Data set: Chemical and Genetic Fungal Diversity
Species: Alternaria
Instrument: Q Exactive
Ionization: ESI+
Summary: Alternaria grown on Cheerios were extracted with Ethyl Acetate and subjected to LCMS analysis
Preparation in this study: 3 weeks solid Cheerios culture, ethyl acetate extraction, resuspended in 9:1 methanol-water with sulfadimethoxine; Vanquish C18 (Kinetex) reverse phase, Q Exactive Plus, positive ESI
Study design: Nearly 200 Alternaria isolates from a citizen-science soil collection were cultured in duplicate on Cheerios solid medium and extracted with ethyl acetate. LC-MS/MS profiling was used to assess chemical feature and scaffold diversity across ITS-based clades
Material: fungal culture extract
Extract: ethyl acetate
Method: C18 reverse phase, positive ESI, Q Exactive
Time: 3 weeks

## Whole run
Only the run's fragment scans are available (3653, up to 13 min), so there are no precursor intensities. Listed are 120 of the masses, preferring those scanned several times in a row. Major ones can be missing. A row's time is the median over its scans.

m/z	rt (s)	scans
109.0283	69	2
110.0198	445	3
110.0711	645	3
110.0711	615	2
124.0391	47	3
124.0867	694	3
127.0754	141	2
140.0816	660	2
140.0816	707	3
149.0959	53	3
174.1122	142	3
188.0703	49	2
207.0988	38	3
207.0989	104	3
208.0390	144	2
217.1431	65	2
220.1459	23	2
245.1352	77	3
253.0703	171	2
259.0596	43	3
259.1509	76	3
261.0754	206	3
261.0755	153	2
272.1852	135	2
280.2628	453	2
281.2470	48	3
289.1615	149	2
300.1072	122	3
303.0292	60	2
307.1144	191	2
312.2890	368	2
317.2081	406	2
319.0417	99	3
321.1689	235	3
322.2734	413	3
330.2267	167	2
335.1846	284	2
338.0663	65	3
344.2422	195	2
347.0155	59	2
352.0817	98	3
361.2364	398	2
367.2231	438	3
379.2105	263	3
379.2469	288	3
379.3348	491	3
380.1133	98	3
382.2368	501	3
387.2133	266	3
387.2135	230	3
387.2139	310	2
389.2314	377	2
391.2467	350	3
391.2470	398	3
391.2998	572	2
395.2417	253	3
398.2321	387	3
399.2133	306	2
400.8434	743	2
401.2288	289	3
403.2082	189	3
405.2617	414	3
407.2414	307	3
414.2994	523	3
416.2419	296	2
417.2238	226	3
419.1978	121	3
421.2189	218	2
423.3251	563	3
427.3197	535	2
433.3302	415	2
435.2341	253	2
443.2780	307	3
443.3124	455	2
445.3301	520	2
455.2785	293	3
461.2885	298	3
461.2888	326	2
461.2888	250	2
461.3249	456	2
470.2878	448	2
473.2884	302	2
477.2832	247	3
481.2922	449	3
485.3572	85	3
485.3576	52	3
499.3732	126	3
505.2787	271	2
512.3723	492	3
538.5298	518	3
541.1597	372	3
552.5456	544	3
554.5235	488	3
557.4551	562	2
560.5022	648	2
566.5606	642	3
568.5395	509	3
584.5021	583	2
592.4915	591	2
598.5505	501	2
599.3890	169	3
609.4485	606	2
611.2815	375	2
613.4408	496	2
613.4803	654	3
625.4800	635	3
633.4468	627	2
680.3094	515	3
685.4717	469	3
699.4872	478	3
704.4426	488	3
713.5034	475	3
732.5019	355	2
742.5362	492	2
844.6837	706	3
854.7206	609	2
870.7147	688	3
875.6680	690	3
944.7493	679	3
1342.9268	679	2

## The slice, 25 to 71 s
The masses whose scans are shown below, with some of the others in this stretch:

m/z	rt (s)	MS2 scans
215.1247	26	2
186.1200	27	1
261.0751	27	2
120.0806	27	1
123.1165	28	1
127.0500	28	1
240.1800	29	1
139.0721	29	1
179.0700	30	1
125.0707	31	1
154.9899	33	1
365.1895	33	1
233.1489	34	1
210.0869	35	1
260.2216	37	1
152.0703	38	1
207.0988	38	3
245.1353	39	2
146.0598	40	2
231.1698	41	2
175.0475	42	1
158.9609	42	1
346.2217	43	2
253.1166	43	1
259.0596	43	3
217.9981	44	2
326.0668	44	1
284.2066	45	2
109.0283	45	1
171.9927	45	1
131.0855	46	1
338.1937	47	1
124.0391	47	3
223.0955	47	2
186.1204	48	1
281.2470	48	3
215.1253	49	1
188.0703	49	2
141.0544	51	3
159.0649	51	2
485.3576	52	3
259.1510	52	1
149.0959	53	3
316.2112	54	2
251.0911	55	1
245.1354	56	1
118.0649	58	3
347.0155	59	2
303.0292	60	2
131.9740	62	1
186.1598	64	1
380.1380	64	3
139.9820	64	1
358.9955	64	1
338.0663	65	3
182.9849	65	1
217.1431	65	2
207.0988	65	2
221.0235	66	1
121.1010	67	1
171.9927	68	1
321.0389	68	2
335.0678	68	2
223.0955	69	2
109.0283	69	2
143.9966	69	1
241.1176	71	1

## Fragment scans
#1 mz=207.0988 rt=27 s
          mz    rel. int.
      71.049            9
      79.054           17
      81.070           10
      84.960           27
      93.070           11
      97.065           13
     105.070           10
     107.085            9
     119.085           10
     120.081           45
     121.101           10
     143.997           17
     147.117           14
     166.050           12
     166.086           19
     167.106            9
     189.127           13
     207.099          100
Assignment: By mass alone: 107.085 C8H11+, 97.065 C6H9O+, 93.070 C7H9+, 81.070 C6H9+, 79.054 C6H7+, 71.049 C4H7O+. No confident formula. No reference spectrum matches.

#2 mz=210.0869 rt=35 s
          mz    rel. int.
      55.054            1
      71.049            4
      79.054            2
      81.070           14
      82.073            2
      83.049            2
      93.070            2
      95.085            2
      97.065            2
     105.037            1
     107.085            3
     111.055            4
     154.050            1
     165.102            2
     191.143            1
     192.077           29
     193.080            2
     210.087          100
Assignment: Likely formula C9H11N3O3 ([M+H]+, ion C9H12N3O3+). Confidence 0.71.
Peaks:
  55.054 C4H7+
  71.049 C4H7O+
  79.054 C6H7+
  81.070 C6H9+
  83.049 C5H7O+
  93.070 C7H9+
  95.085 C7H11+
  97.065 C6H9O+
  107.085 C8H11+
  111.055 C5H7N2O+ (loss of C4H5NO2)
  154.050 C7H8NO3+ (loss of C2H4N2)
  192.077 C9H10N3O2+ (loss of H2O)
  210.087 C9H12N3O3+ precursor

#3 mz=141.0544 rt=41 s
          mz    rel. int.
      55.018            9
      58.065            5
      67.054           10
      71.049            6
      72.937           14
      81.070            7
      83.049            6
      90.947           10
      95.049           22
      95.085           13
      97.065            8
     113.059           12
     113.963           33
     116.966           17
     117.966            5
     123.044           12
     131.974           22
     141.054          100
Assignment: Losses from the precursor: H2O to 123.044, CO to 113.059, CH2O2 to 95.049, C2H2O3 to 67.054. By mass alone: 123.044 C7H7O2+, 113.059 C6H9O2+, 97.065 C6H9O+, 95.049 C6H7O+, 83.049 C5H7O+, 81.070 C6H9+, 71.049 C4H7O+, 67.054 C5H7+, 55.018 C3H3O+. No confident formula. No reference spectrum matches.

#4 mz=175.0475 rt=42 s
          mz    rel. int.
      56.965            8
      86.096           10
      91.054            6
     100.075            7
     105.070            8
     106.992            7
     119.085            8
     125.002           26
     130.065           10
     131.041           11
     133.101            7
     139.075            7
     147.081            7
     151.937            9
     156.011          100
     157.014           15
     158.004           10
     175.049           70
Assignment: Ion formula C7H8N2NaO2+; adduct and structure open. This ion alone may not settle the call.

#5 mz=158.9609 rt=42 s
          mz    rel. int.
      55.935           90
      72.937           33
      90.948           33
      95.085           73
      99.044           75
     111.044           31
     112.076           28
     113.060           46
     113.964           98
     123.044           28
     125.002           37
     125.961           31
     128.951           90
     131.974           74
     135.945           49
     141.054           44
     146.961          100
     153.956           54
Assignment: Reads as inorganic or metal-containing ion. Confidence 0.80.

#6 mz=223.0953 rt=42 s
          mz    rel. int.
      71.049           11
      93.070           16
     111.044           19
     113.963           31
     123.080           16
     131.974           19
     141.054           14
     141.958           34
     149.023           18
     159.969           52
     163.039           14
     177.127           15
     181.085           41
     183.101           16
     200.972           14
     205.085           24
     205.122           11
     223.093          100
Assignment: Losses from the precursor: H2O to 205.085, C2H2O to 181.085. By mass alone: 141.054 C7H9O3+, 123.080 C8H11O+, 111.044 C6H7O2+, 93.070 C7H9+, 71.049 C4H7O+. No confident formula. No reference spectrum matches.

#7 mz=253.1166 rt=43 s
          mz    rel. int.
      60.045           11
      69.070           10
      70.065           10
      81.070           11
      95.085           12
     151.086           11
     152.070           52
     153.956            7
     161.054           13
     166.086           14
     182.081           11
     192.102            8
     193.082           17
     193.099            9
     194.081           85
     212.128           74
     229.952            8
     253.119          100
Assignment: Likely formula C12H16N2O4 ([M+H]+, ion C12H17N2O4+). Confidence 0.90.
Ranked candidates for C12H16N2O4 [M+H]+:
  CC(=O)NCc1c(COC(C)=O)cnc(C)c1O (in silico) 9%
  N-[[3-(acetamidomethoxy)phenoxy]methyl]acetamide, CC(=O)NCOc1cccc(OCNC(C)=O)c1 4%
  COC(=O)C1(NC(C)=O)CC(C)C(C)=C(C#N)O1 3%
  none of these 84%
Peaks:
  60.045 C2H6NO+
  69.070 C5H9+
  70.065 C4H8N+
  81.070 C6H9+
  95.085 C7H11+
  151.086 C8H11N2O+
  152.070 C8H10NO2+
  166.086 C9H12NO2+ (loss of C3H5NO2)
  182.081 C9H12NO3+ (loss of C3H5NO)
  192.102 C11H14NO2+ (loss of CH3NO2)
  194.081 C10H12NO3+ (loss of C2H5NO)
  253.119 C12H17N2O4+ precursor

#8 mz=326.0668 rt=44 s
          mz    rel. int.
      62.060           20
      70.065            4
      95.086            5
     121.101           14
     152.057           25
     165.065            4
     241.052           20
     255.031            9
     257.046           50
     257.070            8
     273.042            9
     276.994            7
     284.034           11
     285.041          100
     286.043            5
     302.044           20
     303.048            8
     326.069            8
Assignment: Likely iron adduct ion: FeC13H20NO5+. Confidence 0.72.

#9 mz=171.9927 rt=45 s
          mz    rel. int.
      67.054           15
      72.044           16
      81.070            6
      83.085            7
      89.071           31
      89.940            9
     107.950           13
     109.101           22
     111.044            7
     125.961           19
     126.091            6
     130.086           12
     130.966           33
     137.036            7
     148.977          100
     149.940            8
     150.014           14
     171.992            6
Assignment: Reads as inorganic or metal-containing ion. Confidence 0.80.

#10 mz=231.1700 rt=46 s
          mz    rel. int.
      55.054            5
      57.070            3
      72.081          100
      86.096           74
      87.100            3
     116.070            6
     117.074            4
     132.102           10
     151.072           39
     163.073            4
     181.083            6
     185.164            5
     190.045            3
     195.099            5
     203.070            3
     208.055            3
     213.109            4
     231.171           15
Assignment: Likely formula C11H22N2O3 ([M+H]+, ion C11H23N2O3+). Confidence 0.99. Class: Carboxylic acids and derivatives.
Ranked candidates for C11H22N2O3 [M+H]+:
  Valylleucine, CC(C)CC(NC(=O)C(N)C(C)C)C(=O)O 14%
  ValylIsoleucine, CCC(C)C(NC(=O)C(N)C(C)C)C(=O)O 6%
  none of these 80%
Peaks:
  55.054 C4H7+
  72.081 C4H10N+
  86.096 C5H12N+
  116.070 C5H10NO2+
  132.102 C6H14NO2+ (loss of C5H9NO)
  185.164 C10H21N2O+ (loss of CH2O2)
  231.171 C11H23N2O3+ precursor

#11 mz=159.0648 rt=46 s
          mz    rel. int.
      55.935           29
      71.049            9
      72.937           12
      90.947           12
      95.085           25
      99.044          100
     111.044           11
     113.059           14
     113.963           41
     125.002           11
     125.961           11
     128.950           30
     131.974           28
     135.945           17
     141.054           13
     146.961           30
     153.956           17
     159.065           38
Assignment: Ion formula probably C7H11O4+.

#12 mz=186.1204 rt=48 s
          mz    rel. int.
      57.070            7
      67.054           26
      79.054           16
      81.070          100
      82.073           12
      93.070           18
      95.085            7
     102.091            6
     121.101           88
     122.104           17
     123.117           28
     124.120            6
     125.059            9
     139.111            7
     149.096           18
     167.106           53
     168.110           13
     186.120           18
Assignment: Likely formula C10H16O3 ([M+H]+, ion C10H17O3+). The selected precursor is its M+1 isotope peak. Confidence 0.88.

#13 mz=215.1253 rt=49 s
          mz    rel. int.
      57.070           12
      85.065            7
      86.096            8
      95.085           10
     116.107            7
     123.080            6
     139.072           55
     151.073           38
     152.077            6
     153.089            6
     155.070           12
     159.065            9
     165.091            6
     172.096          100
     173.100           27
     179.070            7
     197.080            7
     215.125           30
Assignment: Ion formula probably C7H15N6O2+. A better scan would help confirm this.

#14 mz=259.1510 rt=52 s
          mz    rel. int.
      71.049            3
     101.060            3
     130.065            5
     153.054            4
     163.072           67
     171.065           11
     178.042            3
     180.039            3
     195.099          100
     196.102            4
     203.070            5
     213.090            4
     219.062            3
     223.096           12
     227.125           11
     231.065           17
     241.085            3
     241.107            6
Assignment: Likely formula C9H18N6O3 ([M+H]+, ion C9H19N6O3+). A better scan would help confirm this. Confidence 0.90.
Ranked candidates for C9H18N6O3 [M+H]+:
  COCNc1nc(NCOC)nc(NCOC)n1 41%
  COCNc1nc(N)nc(N(COC)COC)n1 22%
  none of these 37%
Peaks:
  163.072 C6H7N6+
  195.099 C7H11N6O+
  227.125 C8H15N6O2+ (loss of CH4O)

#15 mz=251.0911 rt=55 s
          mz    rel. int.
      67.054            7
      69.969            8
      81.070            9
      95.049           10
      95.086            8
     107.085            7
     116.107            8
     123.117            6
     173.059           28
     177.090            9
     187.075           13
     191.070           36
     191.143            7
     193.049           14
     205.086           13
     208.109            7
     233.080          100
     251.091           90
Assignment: [M+H]+ of C13H14O5; best candidate, uncertain: Citrinin, CC1=C2C(=COC(C)C2C)C(=O)C(C(=O)O)=C1O. Confidence 0.63.
Ranked candidates for C13H14O5 [M+H]+:
  Citrinin, CC1=C2C(=COC(C)C2C)C(=O)C(C(=O)O)=C1O 63%
  none of these 37%
Peaks:
  67.054 C5H7+
  81.070 C6H9+
  95.049 C6H7O+
  95.086 C7H11+
  107.085 C8H11+
  173.059 C11H9O2+ (loss of C2H6O3)
  177.090 C11H13O2+ (loss of C2H2O3)
  187.075 C12H11O2+ (loss of CH2O2 + H2O)
  191.070 C11H11O3+ (loss of C2H4O2)
  193.049 C10H9O4+ (loss of C3H6O)
  205.086 C12H13O3+ (loss of CH2O2)
  233.080 C13H13O4+ (loss of H2O)
  251.091 C13H15O5+ precursor

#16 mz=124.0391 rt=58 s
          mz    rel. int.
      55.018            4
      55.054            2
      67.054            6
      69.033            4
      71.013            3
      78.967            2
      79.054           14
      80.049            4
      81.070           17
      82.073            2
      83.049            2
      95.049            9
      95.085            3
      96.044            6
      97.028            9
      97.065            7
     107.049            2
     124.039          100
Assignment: Ion formula C6H6NO2+; adduct and structure open.

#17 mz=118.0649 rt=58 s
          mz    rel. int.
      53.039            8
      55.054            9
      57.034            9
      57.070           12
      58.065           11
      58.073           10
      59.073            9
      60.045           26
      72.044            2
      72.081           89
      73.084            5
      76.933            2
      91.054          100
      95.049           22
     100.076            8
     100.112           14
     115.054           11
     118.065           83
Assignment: Ion formula probably C8H8N+.

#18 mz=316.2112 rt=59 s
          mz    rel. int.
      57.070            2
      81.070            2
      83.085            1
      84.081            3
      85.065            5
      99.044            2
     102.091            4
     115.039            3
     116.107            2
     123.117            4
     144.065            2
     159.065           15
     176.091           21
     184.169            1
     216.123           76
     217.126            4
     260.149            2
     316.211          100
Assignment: [M+H]+ of C16H29NO5; best candidate, uncertain: COC(=O)CCC(=O)OCCN1C(C)(C)CC(O)CC1(C)C. Confidence 0.66.
Ranked candidates for C16H29NO5 [M+H]+:
  COC(=O)CCC(=O)OCCN1C(C)(C)CC(O)CC1(C)C 66%
  C=C(CC(=O)OC)OOCCN1C(C)(C)CC(O)CC1(C)C 6%
  COC(=O)CCC(=O)OCCN1C(C)(C)CCC(O)C1(C)C 3%
  none of these 25%
Peaks:
  85.065 C5H9O+
  102.091 C5H12NO+
  115.039 C5H7O3+
  123.117 C9H15+
  159.065 C7H11O4+
  176.091 C7H14NO4+
  216.123 C10H18NO4+
  316.211 C16H30NO5+ precursor

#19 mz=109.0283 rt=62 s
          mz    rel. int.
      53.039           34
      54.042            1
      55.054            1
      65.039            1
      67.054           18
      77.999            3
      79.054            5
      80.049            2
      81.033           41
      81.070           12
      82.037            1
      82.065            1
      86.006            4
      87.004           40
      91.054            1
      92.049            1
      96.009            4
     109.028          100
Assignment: [M+H-H2O]+ of C6H6O3; best candidate, uncertain: 5-Hydroxymethyl-2-furancarboxaldehyde, O=Cc1ccc(CO)o1.

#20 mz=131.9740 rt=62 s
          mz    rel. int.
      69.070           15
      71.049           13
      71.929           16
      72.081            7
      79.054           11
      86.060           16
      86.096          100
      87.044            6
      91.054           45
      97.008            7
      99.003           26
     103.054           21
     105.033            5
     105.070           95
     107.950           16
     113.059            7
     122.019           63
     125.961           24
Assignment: No confident formula. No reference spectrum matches.

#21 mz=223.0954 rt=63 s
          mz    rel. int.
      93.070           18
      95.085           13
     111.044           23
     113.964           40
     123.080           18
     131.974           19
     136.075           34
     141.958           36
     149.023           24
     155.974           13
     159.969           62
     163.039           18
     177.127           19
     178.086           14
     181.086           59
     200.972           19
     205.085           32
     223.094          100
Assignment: Losses from the precursor: H2O to 205.085, C2H2O to 181.086. By mass alone: 123.080 C8H11O+, 111.044 C6H7O2+, 95.085 C7H11+, 93.070 C7H9+. No confident formula. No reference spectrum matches.

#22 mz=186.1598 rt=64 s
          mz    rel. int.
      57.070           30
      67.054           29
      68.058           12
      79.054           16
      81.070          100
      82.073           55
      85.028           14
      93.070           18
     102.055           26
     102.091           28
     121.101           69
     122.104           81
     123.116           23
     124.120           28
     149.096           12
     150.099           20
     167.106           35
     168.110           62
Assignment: By mass alone: 102.091 C5H12NO+, 81.070 C6H9+, 67.054 C5H7+, 57.070 C4H9+. No confident formula. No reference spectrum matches.

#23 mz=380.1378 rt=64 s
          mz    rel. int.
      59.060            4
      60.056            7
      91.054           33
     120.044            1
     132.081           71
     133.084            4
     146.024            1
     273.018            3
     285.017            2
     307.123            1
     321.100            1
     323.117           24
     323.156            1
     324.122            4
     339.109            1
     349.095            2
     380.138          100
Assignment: Likely Benzomalvin B, CN1C(=O)c2ccccc2-n2c(nc3ccccc3c2=O)C1=Cc1ccccc1 (C24H17N3O2, [M+H]+). Confidence 0.71. Class: Pyrimidodiazepines.
Ranked candidates for C24H17N3O2 [M+H]+:
  Benzomalvin B, CN1C(=O)c2ccccc2-n2c(nc3ccccc3c2=O)C1=Cc1ccccc1 71%
  none of these 29%
Peaks:
  59.060 C2H7N2+
  91.054 C7H7+ benzyl/tropylium
  132.081 C9H10N+
  323.117 C22H15N2O+ (loss of C2H3NO)
  380.138 C24H18N3O2+ precursor

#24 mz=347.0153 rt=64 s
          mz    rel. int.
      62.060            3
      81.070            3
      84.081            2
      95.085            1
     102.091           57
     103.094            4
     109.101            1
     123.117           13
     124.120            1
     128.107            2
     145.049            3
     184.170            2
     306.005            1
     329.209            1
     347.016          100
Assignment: By mass alone: 123.117 C9H15+, 102.091 C5H12NO+, 81.070 C6H9+, 62.060 C2H8NO+. No confident formula. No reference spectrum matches.

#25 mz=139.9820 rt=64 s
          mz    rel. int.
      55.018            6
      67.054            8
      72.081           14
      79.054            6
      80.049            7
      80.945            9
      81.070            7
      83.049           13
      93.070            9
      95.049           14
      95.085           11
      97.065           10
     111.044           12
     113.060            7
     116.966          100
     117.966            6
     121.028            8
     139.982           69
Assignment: No confident formula. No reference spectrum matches.

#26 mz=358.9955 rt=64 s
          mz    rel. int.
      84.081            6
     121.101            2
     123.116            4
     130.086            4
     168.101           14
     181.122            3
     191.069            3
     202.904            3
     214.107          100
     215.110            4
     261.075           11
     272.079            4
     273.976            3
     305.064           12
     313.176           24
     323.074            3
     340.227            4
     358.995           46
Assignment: Ion formula probably C12H14Cl2KN2O4+. This ion alone may not settle the call. Some main peaks are unassigned, so the spectrum may be mixed.

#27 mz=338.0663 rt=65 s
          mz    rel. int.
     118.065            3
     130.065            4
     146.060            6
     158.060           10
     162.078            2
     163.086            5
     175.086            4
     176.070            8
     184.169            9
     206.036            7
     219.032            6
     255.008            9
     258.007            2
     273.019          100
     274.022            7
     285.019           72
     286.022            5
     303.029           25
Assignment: Likely formula C12H14Cl2N2O4 ([M+NH4]+, ion C12H18Cl2N3O4+). Confidence 0.86. Class: Benzene and substituted derivatives.
Ranked candidates for C12H14Cl2N2O4 [M+NH4]+:
  NC(=O)c1ccc(C(O)C(CO)NC(=O)C(Cl)Cl)cc1 18%
  O=CNc1ccc(C(O)C(CO)NC(=O)C(Cl)Cl)cc1 (in silico) 12%
  none of these 70%
Peaks:
  146.060 C9H8NO+
  158.060 C10H8NO+
  163.086 C9H11N2O+
  175.086 C10H11N2O+
  176.070 C10H10NO2+
  206.036 C11H9ClNO+
  219.032 C11H8ClN2O+
  255.008 C11H9Cl2N2O+
  273.019 C11H11Cl2N2O2+
  285.019 C12H11Cl2N2O2+ (loss of 2 H2O + NH3)
  303.029 C12H13Cl2N2O3+ (loss of H2O + NH3)

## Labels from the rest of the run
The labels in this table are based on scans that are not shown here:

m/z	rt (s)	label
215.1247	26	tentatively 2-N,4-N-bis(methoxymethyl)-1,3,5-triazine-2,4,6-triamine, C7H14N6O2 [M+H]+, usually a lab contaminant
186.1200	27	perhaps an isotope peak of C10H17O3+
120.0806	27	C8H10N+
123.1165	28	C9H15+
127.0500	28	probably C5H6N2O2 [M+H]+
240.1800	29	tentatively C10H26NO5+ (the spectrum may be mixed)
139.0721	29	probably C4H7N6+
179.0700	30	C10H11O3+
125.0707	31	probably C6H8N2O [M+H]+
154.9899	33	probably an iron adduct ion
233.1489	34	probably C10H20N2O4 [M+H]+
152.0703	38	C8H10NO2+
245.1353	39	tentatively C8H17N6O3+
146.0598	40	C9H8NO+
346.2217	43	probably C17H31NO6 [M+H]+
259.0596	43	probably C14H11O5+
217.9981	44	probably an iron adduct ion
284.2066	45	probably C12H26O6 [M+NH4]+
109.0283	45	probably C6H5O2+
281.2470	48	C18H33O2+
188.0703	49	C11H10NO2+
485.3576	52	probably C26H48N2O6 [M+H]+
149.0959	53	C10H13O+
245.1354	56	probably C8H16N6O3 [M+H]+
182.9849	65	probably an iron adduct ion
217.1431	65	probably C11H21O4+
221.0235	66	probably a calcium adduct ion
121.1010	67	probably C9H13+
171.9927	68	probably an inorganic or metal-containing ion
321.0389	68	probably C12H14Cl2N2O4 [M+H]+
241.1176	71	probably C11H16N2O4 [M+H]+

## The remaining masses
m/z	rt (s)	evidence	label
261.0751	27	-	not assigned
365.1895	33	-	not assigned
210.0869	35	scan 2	probably C9H11N3O3 [M+H]+
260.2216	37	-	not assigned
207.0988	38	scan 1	not assigned
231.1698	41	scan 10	probably C11H22N2O3 [M+H]+
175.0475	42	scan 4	probably C7H8N2NaO2+
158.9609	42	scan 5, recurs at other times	probably an inorganic or metal-containing ion (perhaps background, or a peak's tail)
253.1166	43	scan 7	probably C12H16N2O4 [M+H]+
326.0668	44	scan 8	probably an iron adduct ion
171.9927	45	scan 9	probably an inorganic or metal-containing ion
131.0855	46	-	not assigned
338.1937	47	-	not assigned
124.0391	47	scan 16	probably C6H6NO2+
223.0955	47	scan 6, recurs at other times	not assigned (perhaps background, or a peak's tail)
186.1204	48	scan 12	perhaps an isotope peak of C10H17O3+
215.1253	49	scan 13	tentatively C7H15N6O2+
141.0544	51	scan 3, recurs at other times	not assigned (perhaps background, or a peak's tail)
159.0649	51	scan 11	tentatively C7H11O4+
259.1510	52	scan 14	probably C9H18N6O3 [M+H]+
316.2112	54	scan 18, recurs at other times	tentatively COC(=O)CCC(=O)OCCN1C(C)(C)CC(O)CC1(C)C, C16H29NO5 [M+H]+, usually a lab contaminant (perhaps background, or a peak's tail)
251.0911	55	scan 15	tentatively Citrinin, C13H14O5 [M+H]+
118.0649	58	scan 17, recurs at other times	tentatively C8H8N+ (perhaps background, or a peak's tail)
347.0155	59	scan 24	not assigned
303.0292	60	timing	probably [M+H-H2O]+ of the molecule that gives 338.0663 (C12H14Cl2N2O4)
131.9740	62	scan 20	not assigned
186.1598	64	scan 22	not assigned
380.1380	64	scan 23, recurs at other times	likely Benzomalvin B, C24H17N3O2 [M+H]+ (perhaps background, or a peak's tail)
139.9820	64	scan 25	not assigned
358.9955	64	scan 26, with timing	probably [M+K]+ of the molecule that gives 338.0663 (C12H14Cl2N2O4)
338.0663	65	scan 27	probably C12H14Cl2N2O4 [M+NH4]+
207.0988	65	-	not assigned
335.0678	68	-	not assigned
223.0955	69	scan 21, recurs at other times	not assigned (perhaps background, or a peak's tail)
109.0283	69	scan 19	tentatively 5-Hydroxymethyl-2-furancarboxaldehyde, C6H6O3 [M+H-H2O]+
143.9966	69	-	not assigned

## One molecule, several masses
- At 65 s, 3 masses probably come from one molecule, C12H14Cl2N2O4: 338.0663 [M+NH4]+, 358.9955 [M+K]+ and 303.0292 [M+H-H2O]+.